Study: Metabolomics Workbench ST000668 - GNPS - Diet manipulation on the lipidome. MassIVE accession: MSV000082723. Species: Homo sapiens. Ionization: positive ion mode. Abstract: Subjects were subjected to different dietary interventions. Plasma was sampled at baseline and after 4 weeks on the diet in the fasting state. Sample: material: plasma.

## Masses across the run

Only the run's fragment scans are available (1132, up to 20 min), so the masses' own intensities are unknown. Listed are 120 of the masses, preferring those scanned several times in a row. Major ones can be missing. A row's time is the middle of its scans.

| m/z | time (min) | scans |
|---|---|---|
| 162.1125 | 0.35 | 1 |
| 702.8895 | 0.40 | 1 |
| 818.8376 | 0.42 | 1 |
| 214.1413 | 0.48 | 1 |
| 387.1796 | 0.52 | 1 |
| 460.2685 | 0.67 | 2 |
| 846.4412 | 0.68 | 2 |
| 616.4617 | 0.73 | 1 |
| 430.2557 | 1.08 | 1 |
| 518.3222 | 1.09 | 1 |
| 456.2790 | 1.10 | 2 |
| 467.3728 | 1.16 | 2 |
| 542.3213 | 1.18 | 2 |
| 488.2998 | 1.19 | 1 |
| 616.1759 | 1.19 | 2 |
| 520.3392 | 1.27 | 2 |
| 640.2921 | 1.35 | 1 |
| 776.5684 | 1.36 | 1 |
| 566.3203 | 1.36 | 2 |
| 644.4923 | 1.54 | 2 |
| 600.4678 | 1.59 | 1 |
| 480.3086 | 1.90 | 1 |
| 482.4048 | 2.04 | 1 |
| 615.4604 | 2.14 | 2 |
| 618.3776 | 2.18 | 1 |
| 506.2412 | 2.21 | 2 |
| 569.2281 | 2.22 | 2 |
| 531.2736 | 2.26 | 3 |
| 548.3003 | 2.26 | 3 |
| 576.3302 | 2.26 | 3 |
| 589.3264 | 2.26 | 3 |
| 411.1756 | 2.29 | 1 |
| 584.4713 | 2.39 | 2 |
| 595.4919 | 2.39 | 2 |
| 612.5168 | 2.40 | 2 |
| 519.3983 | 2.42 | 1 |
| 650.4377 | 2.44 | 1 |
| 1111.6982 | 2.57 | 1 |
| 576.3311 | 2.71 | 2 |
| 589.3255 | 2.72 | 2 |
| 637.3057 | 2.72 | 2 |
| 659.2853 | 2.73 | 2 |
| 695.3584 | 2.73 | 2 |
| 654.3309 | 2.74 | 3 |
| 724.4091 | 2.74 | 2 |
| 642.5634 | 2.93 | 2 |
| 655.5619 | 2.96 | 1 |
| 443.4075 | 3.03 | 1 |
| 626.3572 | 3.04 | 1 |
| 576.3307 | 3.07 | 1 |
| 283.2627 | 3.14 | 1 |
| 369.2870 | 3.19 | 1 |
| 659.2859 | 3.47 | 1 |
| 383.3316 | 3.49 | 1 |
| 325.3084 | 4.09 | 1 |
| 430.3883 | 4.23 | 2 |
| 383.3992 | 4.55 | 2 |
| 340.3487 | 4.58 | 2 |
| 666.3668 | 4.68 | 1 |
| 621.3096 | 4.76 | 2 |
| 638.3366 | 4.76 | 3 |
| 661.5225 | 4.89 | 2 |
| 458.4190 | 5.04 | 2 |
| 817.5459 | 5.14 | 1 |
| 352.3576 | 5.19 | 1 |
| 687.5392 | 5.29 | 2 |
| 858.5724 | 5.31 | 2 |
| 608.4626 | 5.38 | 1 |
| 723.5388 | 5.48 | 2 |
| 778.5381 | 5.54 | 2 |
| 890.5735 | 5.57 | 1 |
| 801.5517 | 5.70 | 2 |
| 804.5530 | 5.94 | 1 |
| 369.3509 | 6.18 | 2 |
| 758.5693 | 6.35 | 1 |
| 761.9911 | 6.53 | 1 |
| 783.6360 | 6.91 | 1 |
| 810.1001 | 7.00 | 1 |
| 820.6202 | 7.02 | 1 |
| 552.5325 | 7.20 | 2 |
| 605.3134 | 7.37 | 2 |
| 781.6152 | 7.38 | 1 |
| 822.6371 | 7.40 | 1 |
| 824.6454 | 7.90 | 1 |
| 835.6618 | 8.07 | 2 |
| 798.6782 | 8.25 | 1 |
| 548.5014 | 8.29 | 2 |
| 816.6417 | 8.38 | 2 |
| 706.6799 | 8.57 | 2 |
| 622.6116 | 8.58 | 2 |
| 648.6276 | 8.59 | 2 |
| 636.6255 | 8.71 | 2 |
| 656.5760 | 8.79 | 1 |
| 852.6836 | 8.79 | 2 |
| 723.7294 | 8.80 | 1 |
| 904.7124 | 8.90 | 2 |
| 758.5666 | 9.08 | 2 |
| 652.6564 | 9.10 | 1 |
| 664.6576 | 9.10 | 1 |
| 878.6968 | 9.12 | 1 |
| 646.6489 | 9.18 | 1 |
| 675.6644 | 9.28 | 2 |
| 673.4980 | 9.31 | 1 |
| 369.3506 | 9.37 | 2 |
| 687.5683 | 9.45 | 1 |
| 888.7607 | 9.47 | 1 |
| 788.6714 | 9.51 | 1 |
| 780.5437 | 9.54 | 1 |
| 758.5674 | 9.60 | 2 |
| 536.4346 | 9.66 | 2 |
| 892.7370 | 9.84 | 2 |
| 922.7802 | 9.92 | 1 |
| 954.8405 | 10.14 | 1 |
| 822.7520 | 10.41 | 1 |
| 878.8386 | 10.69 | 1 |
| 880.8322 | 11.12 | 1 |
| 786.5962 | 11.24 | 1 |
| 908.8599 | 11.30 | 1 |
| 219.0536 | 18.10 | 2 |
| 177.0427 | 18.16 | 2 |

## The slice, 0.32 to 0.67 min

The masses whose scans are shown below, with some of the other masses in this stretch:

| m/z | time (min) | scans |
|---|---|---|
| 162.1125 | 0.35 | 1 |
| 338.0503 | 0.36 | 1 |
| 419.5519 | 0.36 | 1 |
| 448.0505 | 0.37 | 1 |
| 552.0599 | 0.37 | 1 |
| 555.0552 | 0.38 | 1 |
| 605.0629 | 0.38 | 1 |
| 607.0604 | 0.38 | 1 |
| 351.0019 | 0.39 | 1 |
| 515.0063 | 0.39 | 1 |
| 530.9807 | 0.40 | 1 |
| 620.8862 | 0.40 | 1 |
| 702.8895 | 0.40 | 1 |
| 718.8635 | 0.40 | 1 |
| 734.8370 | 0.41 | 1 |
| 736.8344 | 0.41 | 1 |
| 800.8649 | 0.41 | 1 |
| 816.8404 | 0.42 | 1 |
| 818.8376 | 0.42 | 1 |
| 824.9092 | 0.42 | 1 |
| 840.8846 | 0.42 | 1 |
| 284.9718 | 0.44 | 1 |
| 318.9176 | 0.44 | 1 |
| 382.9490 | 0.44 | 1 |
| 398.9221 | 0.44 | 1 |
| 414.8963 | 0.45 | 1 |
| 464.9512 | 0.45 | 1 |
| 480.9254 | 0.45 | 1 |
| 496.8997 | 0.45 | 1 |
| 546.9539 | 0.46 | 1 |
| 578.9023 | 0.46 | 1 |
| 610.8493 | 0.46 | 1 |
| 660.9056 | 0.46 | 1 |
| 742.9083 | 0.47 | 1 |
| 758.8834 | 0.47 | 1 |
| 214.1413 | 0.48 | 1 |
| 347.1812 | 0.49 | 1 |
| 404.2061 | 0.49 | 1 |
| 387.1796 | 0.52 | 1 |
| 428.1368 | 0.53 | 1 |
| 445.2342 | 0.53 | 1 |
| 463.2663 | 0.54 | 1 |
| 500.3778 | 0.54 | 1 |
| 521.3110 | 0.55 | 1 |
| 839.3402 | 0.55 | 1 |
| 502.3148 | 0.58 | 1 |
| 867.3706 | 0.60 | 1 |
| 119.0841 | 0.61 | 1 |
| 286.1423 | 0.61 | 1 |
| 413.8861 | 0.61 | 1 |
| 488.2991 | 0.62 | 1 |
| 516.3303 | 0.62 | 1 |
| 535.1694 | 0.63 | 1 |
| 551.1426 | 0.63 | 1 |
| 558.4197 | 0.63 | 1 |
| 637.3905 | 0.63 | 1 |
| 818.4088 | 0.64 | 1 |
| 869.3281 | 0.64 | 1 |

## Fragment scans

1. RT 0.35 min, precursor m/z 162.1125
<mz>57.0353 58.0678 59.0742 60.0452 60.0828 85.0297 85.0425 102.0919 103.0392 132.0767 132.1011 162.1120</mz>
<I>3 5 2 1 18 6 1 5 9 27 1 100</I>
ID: Ion formula C7H16NO3+; adduct and structure open. A better scan would help confirm this.

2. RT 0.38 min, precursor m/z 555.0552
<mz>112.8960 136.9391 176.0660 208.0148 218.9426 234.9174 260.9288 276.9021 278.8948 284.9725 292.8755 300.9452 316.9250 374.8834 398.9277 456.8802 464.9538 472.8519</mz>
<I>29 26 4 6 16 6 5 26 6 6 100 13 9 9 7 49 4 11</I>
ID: Reads as inorganic or metal-containing ion. (p = 0.80)

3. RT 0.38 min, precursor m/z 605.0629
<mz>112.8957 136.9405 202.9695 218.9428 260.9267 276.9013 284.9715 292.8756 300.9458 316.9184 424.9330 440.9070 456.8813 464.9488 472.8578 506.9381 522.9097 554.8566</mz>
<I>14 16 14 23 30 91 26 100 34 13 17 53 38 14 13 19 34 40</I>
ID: Reads as inorganic or metal-containing ion. (p = 0.80)

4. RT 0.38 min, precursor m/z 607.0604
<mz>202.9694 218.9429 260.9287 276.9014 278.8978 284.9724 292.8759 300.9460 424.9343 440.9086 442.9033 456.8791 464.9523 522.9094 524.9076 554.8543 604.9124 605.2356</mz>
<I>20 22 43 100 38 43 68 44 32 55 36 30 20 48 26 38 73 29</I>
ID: Reads as inorganic or metal-containing ion. (p = 0.80)

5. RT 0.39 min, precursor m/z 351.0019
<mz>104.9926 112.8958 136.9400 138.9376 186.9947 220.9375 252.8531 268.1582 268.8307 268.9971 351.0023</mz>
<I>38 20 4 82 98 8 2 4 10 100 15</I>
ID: Likely salt cluster ion: C8H12O8Na5+. (p = 0.88)

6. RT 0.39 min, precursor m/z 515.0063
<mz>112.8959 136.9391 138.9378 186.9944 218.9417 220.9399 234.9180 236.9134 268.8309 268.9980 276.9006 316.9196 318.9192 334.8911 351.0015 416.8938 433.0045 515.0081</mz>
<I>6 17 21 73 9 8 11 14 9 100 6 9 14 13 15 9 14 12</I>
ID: Reads as inorganic or metal-containing ion. (p = 0.80)

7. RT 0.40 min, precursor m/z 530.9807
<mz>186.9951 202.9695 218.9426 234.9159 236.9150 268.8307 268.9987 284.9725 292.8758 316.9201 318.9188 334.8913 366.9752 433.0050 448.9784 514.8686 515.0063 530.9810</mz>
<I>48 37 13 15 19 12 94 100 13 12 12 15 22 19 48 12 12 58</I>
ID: Reads as inorganic or metal-containing ion. (p = 0.80)

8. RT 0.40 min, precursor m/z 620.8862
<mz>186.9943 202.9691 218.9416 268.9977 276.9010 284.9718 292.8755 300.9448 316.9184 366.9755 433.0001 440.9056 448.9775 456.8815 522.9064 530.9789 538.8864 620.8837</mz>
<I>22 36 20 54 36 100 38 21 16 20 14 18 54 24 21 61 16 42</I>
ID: Reads as inorganic or metal-containing ion. (p = 0.80)

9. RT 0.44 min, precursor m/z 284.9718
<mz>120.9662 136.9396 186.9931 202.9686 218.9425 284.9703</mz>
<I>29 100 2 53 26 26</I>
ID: Reads as inorganic or metal-containing ion. (p = 0.80)

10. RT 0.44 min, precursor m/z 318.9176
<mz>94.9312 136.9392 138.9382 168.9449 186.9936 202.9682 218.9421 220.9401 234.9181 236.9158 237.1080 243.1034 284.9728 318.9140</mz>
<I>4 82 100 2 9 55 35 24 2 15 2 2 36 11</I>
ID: Reads as inorganic or metal-containing ion. (p = 0.80)

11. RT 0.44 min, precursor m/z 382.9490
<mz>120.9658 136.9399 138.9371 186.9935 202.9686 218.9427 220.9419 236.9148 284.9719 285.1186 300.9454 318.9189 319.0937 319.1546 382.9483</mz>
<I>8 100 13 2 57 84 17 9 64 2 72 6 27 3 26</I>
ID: Reads as inorganic or metal-containing ion. (p = 0.80)

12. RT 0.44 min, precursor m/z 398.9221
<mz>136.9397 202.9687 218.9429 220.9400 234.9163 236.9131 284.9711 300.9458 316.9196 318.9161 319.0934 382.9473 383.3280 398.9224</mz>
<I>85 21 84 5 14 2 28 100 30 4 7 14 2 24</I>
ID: Reads as inorganic or metal-containing ion. (p = 0.80)

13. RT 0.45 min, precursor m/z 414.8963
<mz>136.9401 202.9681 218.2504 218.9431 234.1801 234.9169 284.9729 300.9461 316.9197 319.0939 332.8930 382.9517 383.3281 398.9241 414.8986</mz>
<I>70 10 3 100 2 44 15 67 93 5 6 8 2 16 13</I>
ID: Reads as inorganic or metal-containing ion. (p = 0.80)

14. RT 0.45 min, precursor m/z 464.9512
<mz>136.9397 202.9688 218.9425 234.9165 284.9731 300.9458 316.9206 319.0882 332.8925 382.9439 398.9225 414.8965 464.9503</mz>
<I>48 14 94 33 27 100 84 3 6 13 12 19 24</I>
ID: Reads as inorganic or metal-containing ion. (p = 0.80)

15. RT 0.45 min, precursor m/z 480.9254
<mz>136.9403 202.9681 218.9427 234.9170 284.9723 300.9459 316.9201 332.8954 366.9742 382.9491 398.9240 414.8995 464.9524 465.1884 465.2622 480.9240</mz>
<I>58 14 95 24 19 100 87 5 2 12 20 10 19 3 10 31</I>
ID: Reads as inorganic or metal-containing ion. (p = 0.80)

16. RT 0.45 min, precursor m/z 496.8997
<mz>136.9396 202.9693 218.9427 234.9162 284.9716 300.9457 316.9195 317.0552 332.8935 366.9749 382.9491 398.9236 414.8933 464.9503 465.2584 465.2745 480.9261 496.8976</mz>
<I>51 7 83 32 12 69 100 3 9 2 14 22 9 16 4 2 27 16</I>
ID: Reads as inorganic or metal-containing ion. (p = 0.80)

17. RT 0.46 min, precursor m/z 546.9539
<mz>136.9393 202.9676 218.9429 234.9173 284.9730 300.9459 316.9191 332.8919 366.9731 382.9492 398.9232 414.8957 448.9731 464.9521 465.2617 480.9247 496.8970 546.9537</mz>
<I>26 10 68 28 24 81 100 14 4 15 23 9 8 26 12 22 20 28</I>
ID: Reads as inorganic or metal-containing ion. (p = 0.80)

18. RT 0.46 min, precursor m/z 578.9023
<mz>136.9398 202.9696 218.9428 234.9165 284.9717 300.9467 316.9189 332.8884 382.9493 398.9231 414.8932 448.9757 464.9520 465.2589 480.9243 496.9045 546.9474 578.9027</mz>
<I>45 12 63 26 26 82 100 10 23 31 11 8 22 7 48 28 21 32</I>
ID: Reads as inorganic or metal-containing ion. (p = 0.80)

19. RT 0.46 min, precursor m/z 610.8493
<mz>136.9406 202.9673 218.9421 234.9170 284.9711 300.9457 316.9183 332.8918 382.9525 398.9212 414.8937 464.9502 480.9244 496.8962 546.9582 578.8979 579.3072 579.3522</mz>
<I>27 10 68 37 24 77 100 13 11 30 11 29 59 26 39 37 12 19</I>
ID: Reads as inorganic or metal-containing ion. (p = 0.80)

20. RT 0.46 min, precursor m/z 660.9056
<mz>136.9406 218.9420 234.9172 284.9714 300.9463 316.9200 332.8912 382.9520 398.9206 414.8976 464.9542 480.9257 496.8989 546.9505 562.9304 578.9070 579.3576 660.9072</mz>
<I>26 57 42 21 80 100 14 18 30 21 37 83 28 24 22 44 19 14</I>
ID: Reads as inorganic or metal-containing ion. (p = 0.80)

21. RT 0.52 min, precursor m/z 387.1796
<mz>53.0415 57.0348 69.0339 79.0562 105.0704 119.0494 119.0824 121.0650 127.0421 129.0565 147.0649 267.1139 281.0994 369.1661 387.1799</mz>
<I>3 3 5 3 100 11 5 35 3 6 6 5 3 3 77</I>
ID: [M+H]+ of C22H26O6; best candidate, uncertain: Cc1ccc(C2OC3COC(c4ccc(C)cc4)OC3C(C(O)CO)O2)cc1. (p = 0.60).
Peak assignments:
- 387.1799 precursor
- 147.0649 C6H11O4+
- 121.0650 C8H9O+
- 119.0494 C8H7O+
- 105.0704 C8H9+
- 69.0339 C4H5O+
Chance of each structure for C22H26O6 [M+H]+:
- 60% Cc1ccc(C2OC3COC(c4ccc(C)cc4)OC3C(C(O)CO)O2)cc1
- 5% Cc1ccc(COC2OC3COC(c4ccc(C)cc4)OC3C(O)C2O)cc1
- 35% other

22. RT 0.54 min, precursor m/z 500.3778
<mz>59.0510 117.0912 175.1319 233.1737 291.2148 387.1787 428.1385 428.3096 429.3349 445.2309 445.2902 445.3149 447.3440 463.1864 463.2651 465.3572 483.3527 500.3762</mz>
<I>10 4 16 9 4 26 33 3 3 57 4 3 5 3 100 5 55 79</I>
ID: Ion formula probably C24H54NO9+. A better scan would help confirm this. Much of the strong signal is not assigned to this ion.

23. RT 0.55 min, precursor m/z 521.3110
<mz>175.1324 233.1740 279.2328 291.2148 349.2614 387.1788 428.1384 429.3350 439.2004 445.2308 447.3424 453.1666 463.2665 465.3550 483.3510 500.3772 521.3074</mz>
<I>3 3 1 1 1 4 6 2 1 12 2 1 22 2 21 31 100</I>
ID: Ion formula probably C24H50KO9+.

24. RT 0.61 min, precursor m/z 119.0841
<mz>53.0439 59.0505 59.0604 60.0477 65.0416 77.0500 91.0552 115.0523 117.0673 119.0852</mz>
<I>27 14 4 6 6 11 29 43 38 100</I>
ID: Ion formula probably C9H11+. Much of the strong signal is not assigned to this ion.

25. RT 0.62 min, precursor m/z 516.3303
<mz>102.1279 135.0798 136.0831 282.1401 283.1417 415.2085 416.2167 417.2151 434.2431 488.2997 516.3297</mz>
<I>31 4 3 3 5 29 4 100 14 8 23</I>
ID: Tentative formulas, best first: C30H46NO6+ 0.53. Assuming C30H46NO6+: fragments: 488.2997 C28H42NO6+, 415.2085 C24H31O6+, 135.0798 C9H11O+, 102.1279 C6H16N+. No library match.

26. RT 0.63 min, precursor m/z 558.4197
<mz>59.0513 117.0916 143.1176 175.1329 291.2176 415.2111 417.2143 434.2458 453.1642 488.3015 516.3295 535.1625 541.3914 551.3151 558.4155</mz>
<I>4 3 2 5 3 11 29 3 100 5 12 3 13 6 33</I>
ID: Ion formula probably C27H60NO10+. A better scan would help confirm this. Much of the strong signal is not assigned to this ion.

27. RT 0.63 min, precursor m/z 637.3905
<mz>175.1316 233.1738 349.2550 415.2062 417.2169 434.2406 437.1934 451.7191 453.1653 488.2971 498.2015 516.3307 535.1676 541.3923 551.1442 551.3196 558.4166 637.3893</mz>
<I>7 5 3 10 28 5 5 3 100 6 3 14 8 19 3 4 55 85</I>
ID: Ion formula probably C30H62KO11+. This ion alone may not settle the call. Much of the strong signal is not assigned to this ion.

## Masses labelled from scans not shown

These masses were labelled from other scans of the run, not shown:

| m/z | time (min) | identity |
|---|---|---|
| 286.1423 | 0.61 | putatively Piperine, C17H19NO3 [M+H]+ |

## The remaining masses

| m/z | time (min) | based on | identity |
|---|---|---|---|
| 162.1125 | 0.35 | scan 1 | probably C7H16NO3+ |
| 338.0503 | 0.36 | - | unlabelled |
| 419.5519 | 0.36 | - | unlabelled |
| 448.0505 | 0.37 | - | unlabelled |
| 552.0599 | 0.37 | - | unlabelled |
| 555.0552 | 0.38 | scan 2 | probably an inorganic or metal-containing ion |
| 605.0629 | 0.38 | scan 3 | probably an inorganic or metal-containing ion |
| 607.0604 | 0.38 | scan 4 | probably an inorganic or metal-containing ion |
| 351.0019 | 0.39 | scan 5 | probably a salt cluster ion |
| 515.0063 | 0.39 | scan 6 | probably an inorganic or metal-containing ion |
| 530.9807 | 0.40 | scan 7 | probably an inorganic or metal-containing ion |
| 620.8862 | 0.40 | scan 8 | probably an inorganic or metal-containing ion |
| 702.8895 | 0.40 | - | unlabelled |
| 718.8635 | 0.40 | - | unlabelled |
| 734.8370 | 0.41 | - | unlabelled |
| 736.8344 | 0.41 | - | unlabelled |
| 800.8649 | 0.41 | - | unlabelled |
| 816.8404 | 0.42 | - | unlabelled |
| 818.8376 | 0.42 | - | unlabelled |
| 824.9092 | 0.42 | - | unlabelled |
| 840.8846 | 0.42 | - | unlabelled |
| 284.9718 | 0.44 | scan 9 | probably an inorganic or metal-containing ion |
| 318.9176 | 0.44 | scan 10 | probably an inorganic or metal-containing ion |
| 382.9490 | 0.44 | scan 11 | probably an inorganic or metal-containing ion |
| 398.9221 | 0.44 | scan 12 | probably an inorganic or metal-containing ion |
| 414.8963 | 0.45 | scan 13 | probably an inorganic or metal-containing ion |
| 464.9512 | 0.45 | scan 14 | probably an inorganic or metal-containing ion |
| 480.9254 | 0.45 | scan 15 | probably an inorganic or metal-containing ion |
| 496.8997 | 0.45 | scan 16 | probably an inorganic or metal-containing ion |
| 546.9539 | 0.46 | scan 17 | probably an inorganic or metal-containing ion |
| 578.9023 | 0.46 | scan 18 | probably an inorganic or metal-containing ion |
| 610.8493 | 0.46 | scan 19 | probably an inorganic or metal-containing ion |
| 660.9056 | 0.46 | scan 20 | probably an inorganic or metal-containing ion |
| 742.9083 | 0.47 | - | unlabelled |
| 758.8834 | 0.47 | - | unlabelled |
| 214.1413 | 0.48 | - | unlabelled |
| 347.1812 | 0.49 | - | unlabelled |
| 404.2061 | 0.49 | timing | probably [M+NH4]+ of the molecule that gives 387.1796 (C22H26O6) |
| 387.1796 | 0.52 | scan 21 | tentatively Cc1ccc(C2OC3COC(c4ccc(C)cc4)OC3C(C(O)CO)O2)cc1, C22H26O6 [M+H]+ |
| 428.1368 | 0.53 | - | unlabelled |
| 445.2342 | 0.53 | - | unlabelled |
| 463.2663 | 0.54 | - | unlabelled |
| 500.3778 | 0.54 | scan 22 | tentatively C24H54NO9+ (the spectrum may be mixed) |
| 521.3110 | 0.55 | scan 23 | tentatively C24H50KO9+ |
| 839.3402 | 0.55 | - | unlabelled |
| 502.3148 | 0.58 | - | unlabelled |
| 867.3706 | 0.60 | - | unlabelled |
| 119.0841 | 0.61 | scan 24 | tentatively C9H11+ (the spectrum may be mixed) |
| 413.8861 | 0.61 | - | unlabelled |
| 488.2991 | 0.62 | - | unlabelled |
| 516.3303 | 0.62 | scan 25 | unlabelled |
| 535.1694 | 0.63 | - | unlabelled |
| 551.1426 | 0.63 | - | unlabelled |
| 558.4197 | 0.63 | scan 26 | tentatively C27H60NO10+ (the spectrum may be mixed) |
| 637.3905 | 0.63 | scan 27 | tentatively C30H62KO11+ (the spectrum may be mixed) |
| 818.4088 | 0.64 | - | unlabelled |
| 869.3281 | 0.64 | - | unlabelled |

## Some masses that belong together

- At 0.52 min, 2 masses probably come from one molecule, tentatively Cc1ccc(C2OC3COC(c4ccc(C)cc4)OC3C(C(O)CO)O2)cc1 (C22H26O6): 387.1796 [M+H]+ and 404.2061 [M+NH4]+.